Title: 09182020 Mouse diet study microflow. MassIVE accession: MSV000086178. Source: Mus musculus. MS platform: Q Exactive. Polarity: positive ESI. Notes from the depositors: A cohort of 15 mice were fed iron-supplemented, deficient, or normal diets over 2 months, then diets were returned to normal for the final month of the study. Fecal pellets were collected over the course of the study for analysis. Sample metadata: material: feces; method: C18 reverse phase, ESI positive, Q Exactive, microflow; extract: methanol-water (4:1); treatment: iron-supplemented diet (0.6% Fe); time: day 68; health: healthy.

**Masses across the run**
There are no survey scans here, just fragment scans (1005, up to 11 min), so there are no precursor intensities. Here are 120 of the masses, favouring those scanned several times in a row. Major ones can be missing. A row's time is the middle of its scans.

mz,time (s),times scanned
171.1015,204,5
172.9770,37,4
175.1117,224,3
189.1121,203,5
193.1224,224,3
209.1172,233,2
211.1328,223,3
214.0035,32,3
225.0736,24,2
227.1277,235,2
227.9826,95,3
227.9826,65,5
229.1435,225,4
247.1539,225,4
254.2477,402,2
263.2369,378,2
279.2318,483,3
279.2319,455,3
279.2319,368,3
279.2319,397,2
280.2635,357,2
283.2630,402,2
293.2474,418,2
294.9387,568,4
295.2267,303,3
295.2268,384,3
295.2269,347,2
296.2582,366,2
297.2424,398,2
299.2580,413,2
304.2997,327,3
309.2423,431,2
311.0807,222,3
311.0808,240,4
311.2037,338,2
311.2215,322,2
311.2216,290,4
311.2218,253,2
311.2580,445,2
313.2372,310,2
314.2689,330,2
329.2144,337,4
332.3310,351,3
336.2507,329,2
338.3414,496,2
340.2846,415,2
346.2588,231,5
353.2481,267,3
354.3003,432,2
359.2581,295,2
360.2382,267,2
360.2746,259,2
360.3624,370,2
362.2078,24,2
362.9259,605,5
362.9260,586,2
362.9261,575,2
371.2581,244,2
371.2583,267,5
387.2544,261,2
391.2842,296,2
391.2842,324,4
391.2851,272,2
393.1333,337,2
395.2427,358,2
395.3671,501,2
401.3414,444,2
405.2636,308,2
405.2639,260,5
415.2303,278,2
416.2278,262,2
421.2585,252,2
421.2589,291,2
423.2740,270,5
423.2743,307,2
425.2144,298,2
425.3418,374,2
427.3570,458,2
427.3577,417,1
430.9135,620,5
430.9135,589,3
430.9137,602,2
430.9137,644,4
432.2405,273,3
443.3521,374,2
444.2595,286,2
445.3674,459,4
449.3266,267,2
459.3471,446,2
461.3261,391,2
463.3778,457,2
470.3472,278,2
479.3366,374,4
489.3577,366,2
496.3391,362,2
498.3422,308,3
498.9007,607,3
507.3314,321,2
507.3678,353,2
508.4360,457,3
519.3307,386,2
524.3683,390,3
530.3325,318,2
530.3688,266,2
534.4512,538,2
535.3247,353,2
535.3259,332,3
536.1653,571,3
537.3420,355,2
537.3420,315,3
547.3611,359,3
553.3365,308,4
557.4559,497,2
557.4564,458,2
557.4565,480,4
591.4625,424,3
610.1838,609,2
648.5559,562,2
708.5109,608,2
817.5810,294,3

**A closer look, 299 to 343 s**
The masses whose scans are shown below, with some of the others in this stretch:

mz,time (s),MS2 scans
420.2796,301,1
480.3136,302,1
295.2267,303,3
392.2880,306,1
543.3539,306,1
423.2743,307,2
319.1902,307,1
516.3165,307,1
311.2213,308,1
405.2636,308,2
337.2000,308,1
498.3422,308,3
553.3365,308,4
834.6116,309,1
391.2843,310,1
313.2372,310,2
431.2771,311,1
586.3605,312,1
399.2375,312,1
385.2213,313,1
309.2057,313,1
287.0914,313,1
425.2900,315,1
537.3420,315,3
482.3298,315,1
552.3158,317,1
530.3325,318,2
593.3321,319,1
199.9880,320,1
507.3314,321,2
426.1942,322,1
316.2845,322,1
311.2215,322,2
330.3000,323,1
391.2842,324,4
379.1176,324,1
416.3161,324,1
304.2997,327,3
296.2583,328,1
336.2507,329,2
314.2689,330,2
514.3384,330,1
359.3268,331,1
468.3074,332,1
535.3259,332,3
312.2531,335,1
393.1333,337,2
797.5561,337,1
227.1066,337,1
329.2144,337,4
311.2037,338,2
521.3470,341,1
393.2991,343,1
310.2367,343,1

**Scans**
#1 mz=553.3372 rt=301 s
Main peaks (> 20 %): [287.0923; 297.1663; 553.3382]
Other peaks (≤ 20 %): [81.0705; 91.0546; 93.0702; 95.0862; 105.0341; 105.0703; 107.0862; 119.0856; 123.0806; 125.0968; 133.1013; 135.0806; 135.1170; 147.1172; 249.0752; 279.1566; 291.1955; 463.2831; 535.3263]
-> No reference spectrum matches. No confident formula. Small ions: 135.0806 C9H11O+, 125.0968 C8H13O+, 123.0806 C8H11O+, 119.0856 C9H11+, 107.0862 C8H11+, 105.0703 C8H9+, 95.0862 C7H11+, 93.0702 C7H9+, 91.0546 C7H7+, 81.0705 C6H9+. Commonly read as 91.0546 (benzyl or tropylium), though other structures fit.

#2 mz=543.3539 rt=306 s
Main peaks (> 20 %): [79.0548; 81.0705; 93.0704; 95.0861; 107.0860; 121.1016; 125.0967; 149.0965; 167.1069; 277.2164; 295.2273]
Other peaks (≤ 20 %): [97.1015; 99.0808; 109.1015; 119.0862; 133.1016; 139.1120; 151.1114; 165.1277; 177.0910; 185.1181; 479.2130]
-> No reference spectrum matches. Tentative formulas, best first: C29H51O9+, score 0.28; C30H47N4O5+, score 0.10. Small ions: 165.1277 C11H17O+, 149.0965 C10H13O+, 139.1120 C9H15O+, 125.0967 C8H13O+, 119.0862 C9H11+, 109.1015 C8H13+, 107.0860 C8H11+, 99.0808 C6H11O+, 97.1015 C7H13+, 95.0861 C7H11+, 93.0704 C7H9+, 81.0705 C6H9+, 79.0548 C6H7+.

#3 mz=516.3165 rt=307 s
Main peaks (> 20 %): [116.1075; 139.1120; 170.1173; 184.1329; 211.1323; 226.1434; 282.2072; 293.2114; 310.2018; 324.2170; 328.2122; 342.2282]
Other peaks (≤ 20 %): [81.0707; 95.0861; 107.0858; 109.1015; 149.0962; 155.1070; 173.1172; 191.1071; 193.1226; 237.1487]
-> Best ion formula, uncertain: C26H46NO9+.
Candidates for C26H42O9 [M+NH4]+, with the chance of each: 15% Pseudomonic acid D, CC(=CC(=O)OCCCCC=CCCC(=O)O)CC1OCC(CC2OC2C(C)C(C)O)C(O)C1O; 85% none of these
Annotated peaks: 342.2282 = C18H32NO5+; 328.2122 = C17H30NO5+; 324.2170 = C18H30NO4+; 310.2018 = C17H28NO4+; 293.2114 = C18H29O3+; 282.2072 = C16H28NO3+; 237.1487 = C14H21O3+; 226.1434 = C12H20NO3+; 193.1226 = C12H17O2+; 191.1071 = C12H15O2+; 184.1329 = C10H18NO2+; 173.1172 = C9H17O3+; 170.1173 = C9H16NO2+; 155.1070 = C9H15O2+; 149.0962 = C10H13O+; 139.1120 = C9H15O+; 116.1075 = C6H14NO+; 109.1015 = C8H13+; 107.0858 = C8H11+; 95.0861 = C7H11+; 81.0707 = C6H9+

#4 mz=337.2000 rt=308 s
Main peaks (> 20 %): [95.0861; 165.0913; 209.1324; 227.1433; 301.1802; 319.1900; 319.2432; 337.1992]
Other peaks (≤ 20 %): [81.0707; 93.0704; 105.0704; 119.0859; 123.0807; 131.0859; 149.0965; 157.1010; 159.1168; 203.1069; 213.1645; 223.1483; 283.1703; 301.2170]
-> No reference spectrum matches. No confident formula. Precursor loses H2O to 319.1900, 2 H2O to 301.1802, 3 H2O to 283.1703. Small ions: 159.1168 C12H15+, 157.1010 C12H13+, 149.0965 C10H13O+, 131.0859 C10H11+, 123.0807 C8H11O+, 119.0859 C9H11+, 105.0704 C8H9+, 95.0861 C7H11+, 93.0704 C7H9+.

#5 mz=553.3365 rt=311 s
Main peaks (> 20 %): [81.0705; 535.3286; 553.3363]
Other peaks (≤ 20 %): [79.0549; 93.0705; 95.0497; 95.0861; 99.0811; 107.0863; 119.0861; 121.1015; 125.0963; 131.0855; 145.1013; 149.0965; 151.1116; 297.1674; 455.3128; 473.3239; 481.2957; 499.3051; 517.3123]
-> Best ion formula, uncertain: C30H49O9+. A better scan would help confirm this.
Annotated peaks: 553.3363 = C30H49O9+ precursor; 535.3286 = C30H47O8+; 499.3051 = C30H43O6+; 481.2957 = C30H41O5+; 151.1116 = C10H15O+; 149.0965 = C10H13O+; 131.0855 = C10H11+; 125.0963 = C8H13O+; 119.0861 = C9H11+; 107.0863 = C8H11+; 99.0811 = C6H11O+; 95.0861 = C7H11+; 95.0497 = C6H7O+; 93.0705 = C7H9+; 81.0705 = C6H9+; 79.0549 = C6H7+

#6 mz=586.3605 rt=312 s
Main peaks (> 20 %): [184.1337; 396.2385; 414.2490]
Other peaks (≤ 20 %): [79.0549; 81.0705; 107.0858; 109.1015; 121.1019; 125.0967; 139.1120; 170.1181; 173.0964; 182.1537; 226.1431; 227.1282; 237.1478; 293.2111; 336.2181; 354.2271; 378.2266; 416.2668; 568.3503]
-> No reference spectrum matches. No confident formula. Small ions: 170.1181 C9H16NO2+, 139.1120 C9H15O+, 125.0967 C8H13O+, 109.1015 C8H13+, 107.0858 C8H11+, 81.0705 C6H9+, 79.0549 C6H7+.

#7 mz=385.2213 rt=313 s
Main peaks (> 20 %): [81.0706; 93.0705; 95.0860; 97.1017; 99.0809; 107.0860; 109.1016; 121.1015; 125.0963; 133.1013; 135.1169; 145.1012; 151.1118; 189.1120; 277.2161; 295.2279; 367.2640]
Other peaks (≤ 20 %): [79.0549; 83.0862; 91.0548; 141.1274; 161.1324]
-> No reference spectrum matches. Tentative formulas, best first: C20H33O7+, score 0.59. Assuming C20H33O7+: fragments: 295.2279 C18H31O3+, 277.2161 C18H29O2+, 189.1120 C9H17O4+, 161.1324 C12H17+, 151.1118 C10H15O+, 141.1274 C9H17O+, 125.0963 C8H13O+, 109.1016 C8H13+, 107.0860 C8H11+, 99.0809 C6H11O+, 97.1017 C7H13+, 95.0860 C7H11+, 93.0705 C7H9+, 91.0548 C7H7+, 83.0862 C6H11+, 81.0706 C6H9+, 79.0549 C6H7+.

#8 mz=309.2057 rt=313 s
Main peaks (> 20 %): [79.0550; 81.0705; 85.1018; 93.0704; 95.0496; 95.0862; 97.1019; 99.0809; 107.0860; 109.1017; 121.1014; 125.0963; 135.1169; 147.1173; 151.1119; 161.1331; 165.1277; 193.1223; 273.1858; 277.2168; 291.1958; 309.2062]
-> Ion formula C18H29O4+; adduct and structure open.
Annotated peaks: 309.2062 = C18H29O4+ precursor; 291.1958 = C18H27O3+; 273.1858 = C18H25O2+; 193.1223 = C12H17O2+; 165.1277 = C11H17O+; 161.1331 = C12H17+; 151.1119 = C10H15O+; 125.0963 = C8H13O+; 109.1017 = C8H13+; 107.0860 = C8H11+; 99.0809 = C6H11O+; 97.1019 = C7H13+; 95.0862 = C7H11+; 95.0496 = C6H7O+; 93.0704 = C7H9+; 85.1018 = C6H13+; 81.0705 = C6H9+; 79.0550 = C6H7+

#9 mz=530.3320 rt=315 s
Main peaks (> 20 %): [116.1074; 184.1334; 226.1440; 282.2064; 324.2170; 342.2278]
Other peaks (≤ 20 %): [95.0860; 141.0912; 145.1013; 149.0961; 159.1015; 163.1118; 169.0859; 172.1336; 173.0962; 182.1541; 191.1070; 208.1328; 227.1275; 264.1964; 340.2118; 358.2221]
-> Best ion formula, uncertain: C27H48NO9+.
Annotated peaks: 342.2278 = C18H32NO5+; 340.2118 = C18H30NO5+; 324.2170 = C18H30NO4+; 282.2064 = C16H28NO3+; 264.1964 = C16H26NO2+; 227.1275 = C12H19O4+; 226.1440 = C12H20NO3+; 208.1328 = C12H18NO2+; 191.1070 = C12H15O2+; 184.1334 = C10H18NO2+; 182.1541 = C11H20NO+; 172.1336 = C9H18NO2+; 169.0859 = C9H13O3+; 163.1118 = C11H15O+; 149.0961 = C10H13O+; 141.0912 = C8H13O2+; 116.1074 = C6H14NO+; 95.0860 = C7H11+

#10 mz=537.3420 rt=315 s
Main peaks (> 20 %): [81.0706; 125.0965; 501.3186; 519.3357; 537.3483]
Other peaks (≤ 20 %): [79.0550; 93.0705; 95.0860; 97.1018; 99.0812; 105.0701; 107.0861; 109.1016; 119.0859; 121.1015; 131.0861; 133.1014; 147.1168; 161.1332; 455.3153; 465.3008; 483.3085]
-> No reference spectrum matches. No confident formula. Small ions: 161.1332 C12H17+, 131.0861 C10H11+, 125.0965 C8H13O+, 119.0859 C9H11+, 109.1016 C8H13+, 107.0861 C8H11+, 105.0701 C8H9+, 99.0812 C6H11O+, 97.1018 C7H13+, 95.0860 C7H11+, 93.0705 C7H9+, 81.0706 C6H9+.

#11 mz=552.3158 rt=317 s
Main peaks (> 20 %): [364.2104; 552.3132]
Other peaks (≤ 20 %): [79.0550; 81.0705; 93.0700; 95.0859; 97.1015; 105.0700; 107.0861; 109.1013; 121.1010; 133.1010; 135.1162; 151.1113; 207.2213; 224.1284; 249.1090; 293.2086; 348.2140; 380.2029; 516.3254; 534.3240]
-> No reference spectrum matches. No confident formula. Small ions: 109.1013 C8H13+, 107.0861 C8H11+, 105.0700 C8H9+, 97.1015 C7H13+, 95.0859 C7H11+, 93.0700 C7H9+, 81.0705 C6H9+, 79.0550 C6H7+.

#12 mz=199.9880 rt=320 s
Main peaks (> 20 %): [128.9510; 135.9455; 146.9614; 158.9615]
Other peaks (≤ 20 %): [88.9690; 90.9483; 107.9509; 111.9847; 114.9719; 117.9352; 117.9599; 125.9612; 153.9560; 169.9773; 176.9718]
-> Reads as inorganic or metal-containing ion.

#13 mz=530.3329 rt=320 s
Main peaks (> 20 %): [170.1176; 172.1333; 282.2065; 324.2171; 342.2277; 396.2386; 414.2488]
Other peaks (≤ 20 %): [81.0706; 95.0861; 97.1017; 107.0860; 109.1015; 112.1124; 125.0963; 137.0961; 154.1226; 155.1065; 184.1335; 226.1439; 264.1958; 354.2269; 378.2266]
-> Best ion formula, uncertain: C27H48NO9+.
Annotated peaks: 414.2488 = C21H36NO7+; 396.2386 = C21H34NO6+; 342.2277 = C18H32NO5+; 324.2171 = C18H30NO4+; 282.2065 = C16H28NO3+; 264.1958 = C16H26NO2+; 226.1439 = C12H20NO3+; 184.1335 = C10H18NO2+; 172.1333 = C9H18NO2+; 170.1176 = C9H16NO2+; 155.1065 = C9H15O2+; 154.1226 = C9H16NO+; 137.0961 = C9H13O+; 125.0963 = C8H13O+; 112.1124 = C7H14N+; 109.1015 = C8H13+; 107.0860 = C8H11+; 97.1017 = C7H13+; 95.0861 = C7H11+; 81.0706 = C6H9+

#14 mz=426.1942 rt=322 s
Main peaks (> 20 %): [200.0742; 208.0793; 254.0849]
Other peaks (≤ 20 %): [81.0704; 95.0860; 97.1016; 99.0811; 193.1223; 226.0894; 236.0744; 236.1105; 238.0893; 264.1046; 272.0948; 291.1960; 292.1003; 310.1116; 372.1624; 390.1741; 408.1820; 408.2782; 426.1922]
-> Best ion formula, uncertain: C21H32NO6S+.
Annotated peaks: 426.1922 = C21H32NO6S+ precursor; 390.1741 = C21H28NO4S+; 310.1116 = C15H20NO4S+; 292.1003 = C15H18NO3S+; 291.1960 = C18H27O3+; 254.0849 = C12H16NO3S+; 236.0744 = C12H14NO2S+; 226.0894 = C11H16NO2S+; 208.0793 = C11H14NOS+; 200.0742 = C9H14NO2S+; 193.1223 = C12H17O2+; 99.0811 = C6H11O+; 97.1016 = C7H13+; 81.0704 = C6H9+

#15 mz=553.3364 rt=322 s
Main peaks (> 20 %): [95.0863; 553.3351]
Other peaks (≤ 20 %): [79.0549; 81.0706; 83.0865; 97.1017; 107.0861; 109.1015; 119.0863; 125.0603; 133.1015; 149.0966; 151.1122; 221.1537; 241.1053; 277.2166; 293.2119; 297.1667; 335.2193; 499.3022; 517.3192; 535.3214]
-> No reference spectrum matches. No confident formula. Small ions: 151.1122 C10H15O+, 149.0966 C10H13O+, 125.0603 C7H9O2+, 119.0863 C9H11+, 109.1015 C8H13+, 107.0861 C8H11+, 97.1017 C7H13+, 81.0706 C6H9+, 79.0549 C6H7+.

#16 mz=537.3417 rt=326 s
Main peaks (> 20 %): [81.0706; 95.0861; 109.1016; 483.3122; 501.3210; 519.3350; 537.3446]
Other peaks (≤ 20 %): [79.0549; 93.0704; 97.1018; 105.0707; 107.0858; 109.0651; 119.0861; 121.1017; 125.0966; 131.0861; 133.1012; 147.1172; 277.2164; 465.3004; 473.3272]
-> Ion formula C30H49O8+; adduct and structure open.
Annotated peaks: 537.3446 = C30H49O8+ precursor; 501.3210 = C30H45O6+; 483.3122 = C30H43O5+; 473.3272 = C29H45O5+; 465.3004 = C30H41O4+; 277.2164 = C18H29O2+; 131.0861 = C10H11+; 125.0966 = C8H13O+; 119.0861 = C9H11+; 109.1016 = C8H13+; 109.0651 = C7H9O+; 107.0858 = C8H11+; 105.0707 = C8H9+; 97.1018 = C7H13+; 95.0861 = C7H11+; 93.0704 = C7H9+; 81.0706 = C6H9+; 79.0549 = C6H7+

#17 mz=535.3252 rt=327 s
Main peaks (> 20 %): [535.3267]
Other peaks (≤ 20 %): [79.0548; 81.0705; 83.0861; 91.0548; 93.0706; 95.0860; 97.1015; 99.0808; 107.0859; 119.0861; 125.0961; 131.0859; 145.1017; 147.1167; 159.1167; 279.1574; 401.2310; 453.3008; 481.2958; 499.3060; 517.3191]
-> Best ion formula, uncertain: C30H47O8+. A better scan would help confirm this.
Annotated peaks: 535.3267 = C30H47O8+ precursor; 517.3191 = C30H45O7+; 499.3060 = C30H43O6+; 481.2958 = C30H41O5+; 453.3008 = C29H41O4+; 159.1167 = C12H15+; 131.0859 = C10H11+; 125.0961 = C8H13O+; 119.0861 = C9H11+; 107.0859 = C8H11+; 99.0808 = C6H11O+; 97.1015 = C7H13+; 95.0860 = C7H11+; 93.0706 = C7H9+; 91.0548 = C7H7+; 83.0861 = C6H11+; 81.0705 = C6H9+; 79.0548 = C6H7+

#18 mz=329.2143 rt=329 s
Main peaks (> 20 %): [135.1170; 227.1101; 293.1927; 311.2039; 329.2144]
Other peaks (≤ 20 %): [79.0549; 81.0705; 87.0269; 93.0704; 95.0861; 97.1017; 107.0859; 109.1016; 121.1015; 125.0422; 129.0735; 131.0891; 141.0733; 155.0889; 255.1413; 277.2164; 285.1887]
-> Best ion formula, uncertain: C18H33O3S+.
Annotated peaks: 329.2144 = C18H33O3S+ precursor; 311.2039 = C18H31O2S+; 285.1887 = C16H29O2S+; 277.2164 = C18H29O2+; 255.1413 = C14H23O2S+; 227.1101 = C12H19O2S+; 155.0889 = C9H15S+; 141.0733 = C8H13S+; 131.0891 = C7H15S+; 129.0735 = C7H13S+; 125.0422 = C7H9S+; 109.1016 = C8H13+; 107.0859 = C8H11+; 97.1017 = C7H13+; 95.0861 = C7H11+; 93.0704 = C7H9+; 87.0269 = C4H7S+; 81.0705 = C6H9+; 79.0549 = C6H7+

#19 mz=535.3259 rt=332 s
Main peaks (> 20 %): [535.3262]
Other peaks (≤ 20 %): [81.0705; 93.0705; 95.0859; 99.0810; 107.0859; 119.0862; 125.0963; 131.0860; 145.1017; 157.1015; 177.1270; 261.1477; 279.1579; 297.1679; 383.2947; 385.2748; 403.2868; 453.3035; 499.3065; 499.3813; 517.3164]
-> Best ion formula, uncertain: C30H47O8+.
Annotated peaks: 535.3262 = C30H47O8+ precursor; 517.3164 = C30H45O7+; 499.3065 = C30H43O6+; 385.2748 = C25H37O3+; 383.2947 = C26H39O2+; 177.1270 = C12H17O+; 157.1015 = C12H13+; 131.0860 = C10H11+; 125.0963 = C8H13O+; 119.0862 = C9H11+; 107.0859 = C8H11+; 99.0810 = C6H11O+; 95.0859 = C7H11+; 93.0705 = C7H9+; 81.0705 = C6H9+

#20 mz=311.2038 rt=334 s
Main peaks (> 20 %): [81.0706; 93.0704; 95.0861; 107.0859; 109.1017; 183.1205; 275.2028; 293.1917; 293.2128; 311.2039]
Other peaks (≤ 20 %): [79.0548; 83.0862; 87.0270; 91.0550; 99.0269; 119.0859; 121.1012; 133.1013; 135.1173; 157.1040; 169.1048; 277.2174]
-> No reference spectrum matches. No confident formula. Precursor loses H2S to 277.2174. Small ions: 119.0859 C9H11+, 109.1017 C8H13+, 107.0859 C8H11+, 95.0861 C7H11+, 93.0704 C7H9+, 91.0550 C7H7+, 83.0862 C6H11+, 81.0706 C6H9+, 79.0548 C6H7+. Commonly read as 91.0550 (benzyl or tropylium), though other structures fit.

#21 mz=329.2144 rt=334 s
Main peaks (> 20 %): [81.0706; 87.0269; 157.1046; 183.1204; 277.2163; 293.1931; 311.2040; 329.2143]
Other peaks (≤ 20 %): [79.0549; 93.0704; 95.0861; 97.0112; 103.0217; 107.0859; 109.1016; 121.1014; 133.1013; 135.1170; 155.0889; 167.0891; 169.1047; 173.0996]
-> Best ion formula, uncertain: C18H33O3S+.
Annotated peaks: 329.2143 = C18H33O3S+ precursor; 311.2040 = C18H31O2S+; 277.2163 = C18H29O2+; 183.1204 = C11H19S+; 173.0996 = C9H17OS+; 169.1047 = C10H17S+; 167.0891 = C10H15S+; 157.1046 = C9H17S+; 155.0889 = C9H15S+; 109.1016 = C8H13+; 107.0859 = C8H11+; 103.0217 = C4H7OS+; 97.0112 = C5H5S+; 95.0861 = C7H11+; 93.0704 = C7H9+; 87.0269 = C4H7S+; 81.0706 = C6H9+; 79.0549 = C6H7+

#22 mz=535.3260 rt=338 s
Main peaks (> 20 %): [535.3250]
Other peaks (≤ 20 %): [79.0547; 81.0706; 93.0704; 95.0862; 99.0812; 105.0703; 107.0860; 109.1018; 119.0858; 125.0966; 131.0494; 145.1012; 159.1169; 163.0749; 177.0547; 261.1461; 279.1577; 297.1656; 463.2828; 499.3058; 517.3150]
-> Best ion formula, uncertain: C28H48NaO8+.
Annotated peaks: 535.3250 = C28H48NaO8+ precursor; 517.3150 = C28H46NaO7+; 279.1577 = C14H24NaO4+; 261.1461 = C14H22NaO3+; 177.0547 = C10H9O3+; 163.0749 = C10H11O2+; 159.1169 = C12H15+; 131.0494 = C9H7O+; 125.0966 = C8H13O+; 119.0858 = C9H11+; 109.1018 = C8H13+; 107.0860 = C8H11+; 105.0703 = C8H9+; 99.0812 = C6H11O+; 95.0862 = C7H11+; 93.0704 = C7H9+; 81.0706 = C6H9+; 79.0547 = C6H7+

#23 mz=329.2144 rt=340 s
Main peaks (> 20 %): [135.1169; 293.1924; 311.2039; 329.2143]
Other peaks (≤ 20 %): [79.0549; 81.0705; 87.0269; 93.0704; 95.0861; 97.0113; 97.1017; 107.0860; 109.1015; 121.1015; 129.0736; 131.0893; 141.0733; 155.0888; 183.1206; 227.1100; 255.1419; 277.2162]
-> Best ion formula, uncertain: C18H33O3S+.
Annotated peaks: 329.2143 = C18H33O3S+ precursor; 311.2039 = C18H31O2S+; 277.2162 = C18H29O2+; 255.1419 = C14H23O2S+; 227.1100 = C12H19O2S+; 183.1206 = C11H19S+; 155.0888 = C9H15S+; 141.0733 = C8H13S+; 131.0893 = C7H15S+; 129.0736 = C7H13S+; 109.1015 = C8H13+; 107.0860 = C8H11+; 97.1017 = C7H13+; 97.0113 = C5H5S+; 95.0861 = C7H11+; 93.0704 = C7H9+; 87.0269 = C4H7S+; 81.0705 = C6H9+; 79.0549 = C6H7+

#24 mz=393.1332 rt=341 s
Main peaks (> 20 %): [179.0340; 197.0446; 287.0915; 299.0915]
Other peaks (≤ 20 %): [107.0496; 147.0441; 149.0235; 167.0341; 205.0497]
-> C23H21O6+; most likely C23H20O6 as [M+H]+. No structure assigned. Likely class: Diarylheptanoids.
Candidates for C23H20O6 [M+H]+, with the chance of each: 17% COc1cc(O)c(Cc2ccccc2O)c(O)c1C(=O)C=Cc1ccc(O)cc1; 14% methylphelligrin A, COc1cc2c(c(O)c1Cc1ccccc1O)C(=O)CC(c1ccc(O)cc1)O2; 11% Methylphelligrin B, COc1cc(O)c2c(c1Cc1ccccc1O)OC(c1ccc(O)cc1)CC2=O; 10% COc1cc(O)c(Cc2ccccc2O)c2c1C(=O)CC(c1ccc(O)cc1)O2 (in silico); 48% none of these
Annotated peaks: 299.0915 = C17H15O5+; 287.0915 = C16H15O5+; 205.0497 = C11H9O4+; 197.0446 = C9H9O5+; 179.0340 = C9H7O4+; 167.0341 = C8H7O4+; 147.0441 = C9H7O2+; 107.0496 = C7H7O+

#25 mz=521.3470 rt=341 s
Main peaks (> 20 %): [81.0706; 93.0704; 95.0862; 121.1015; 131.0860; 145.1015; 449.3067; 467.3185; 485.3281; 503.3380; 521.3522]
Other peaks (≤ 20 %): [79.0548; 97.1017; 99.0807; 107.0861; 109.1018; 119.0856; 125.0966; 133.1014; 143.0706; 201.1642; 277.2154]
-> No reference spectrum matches. No confident formula. Precursor loses H2O to 503.3380, 2 H2O to 485.3281. Small ions: 143.0706 C7H11O3+, 131.0860 C10H11+, 125.0966 C8H13O+, 119.0856 C9H11+, 109.1018 C8H13+, 107.0861 C8H11+, 99.0807 C6H11O+, 97.1017 C7H13+, 95.0862 C7H11+, 93.0704 C7H9+, 81.0706 C6H9+, 79.0548 C6H7+.

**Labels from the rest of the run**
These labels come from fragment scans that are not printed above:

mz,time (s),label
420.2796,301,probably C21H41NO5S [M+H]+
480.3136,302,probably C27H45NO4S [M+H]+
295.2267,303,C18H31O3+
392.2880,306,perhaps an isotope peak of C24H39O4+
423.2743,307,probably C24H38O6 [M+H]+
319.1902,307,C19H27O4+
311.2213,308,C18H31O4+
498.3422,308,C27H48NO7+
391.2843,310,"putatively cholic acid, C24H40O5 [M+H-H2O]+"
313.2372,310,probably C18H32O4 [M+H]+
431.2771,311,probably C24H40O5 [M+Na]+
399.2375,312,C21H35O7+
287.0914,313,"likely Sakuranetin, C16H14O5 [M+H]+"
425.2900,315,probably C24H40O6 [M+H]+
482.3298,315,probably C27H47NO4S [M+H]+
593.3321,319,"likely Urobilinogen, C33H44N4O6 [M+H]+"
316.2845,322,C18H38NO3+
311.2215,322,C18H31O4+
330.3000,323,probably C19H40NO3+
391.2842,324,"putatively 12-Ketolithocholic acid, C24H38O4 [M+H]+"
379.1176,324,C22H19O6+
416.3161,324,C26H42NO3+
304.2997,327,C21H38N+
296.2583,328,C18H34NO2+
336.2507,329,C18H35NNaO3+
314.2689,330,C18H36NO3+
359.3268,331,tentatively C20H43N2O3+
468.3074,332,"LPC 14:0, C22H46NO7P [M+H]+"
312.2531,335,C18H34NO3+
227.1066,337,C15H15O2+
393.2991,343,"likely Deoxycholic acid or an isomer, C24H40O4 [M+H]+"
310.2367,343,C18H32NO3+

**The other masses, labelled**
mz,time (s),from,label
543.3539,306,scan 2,no label
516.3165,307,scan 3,tentatively C26H46NO9+
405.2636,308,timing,probably [M+H-H2O]+ of the molecule that gives 423.2743 (C24H38O6)
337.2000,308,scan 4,no label
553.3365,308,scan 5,tentatively C30H49O9+
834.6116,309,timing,probably [2M+NH4]+ of the molecule that gives 391.2843 (putatively cholic acid)
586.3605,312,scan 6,no label
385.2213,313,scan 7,no label
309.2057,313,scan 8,C18H29O4+
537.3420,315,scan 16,C30H49O8+
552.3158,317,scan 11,no label
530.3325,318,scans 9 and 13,tentatively C27H48NO9+
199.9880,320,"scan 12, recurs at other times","probably an inorganic or metal-containing ion (perhaps background, or a peak's tail)"
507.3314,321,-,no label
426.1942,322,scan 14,tentatively C21H32NO6S+
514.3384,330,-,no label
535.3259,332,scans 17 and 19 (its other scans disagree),tentatively C30H47O8+
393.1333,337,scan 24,probably C23H20O6 [M+H]+
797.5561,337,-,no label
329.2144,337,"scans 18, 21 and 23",tentatively C18H33O3S+
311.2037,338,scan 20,no label
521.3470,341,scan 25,no label

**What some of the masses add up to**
- At 307 s, 2 masses probably come from one molecule, C24H38O6: 423.2743 [M+H]+ and 405.2636 [M+H-H2O]+.
- At 310 s, 2 masses probably come from one molecule, putatively cholic acid (C24H40O5): 391.2843 [M+H-H2O]+ and 834.6116 [2M+NH4]+.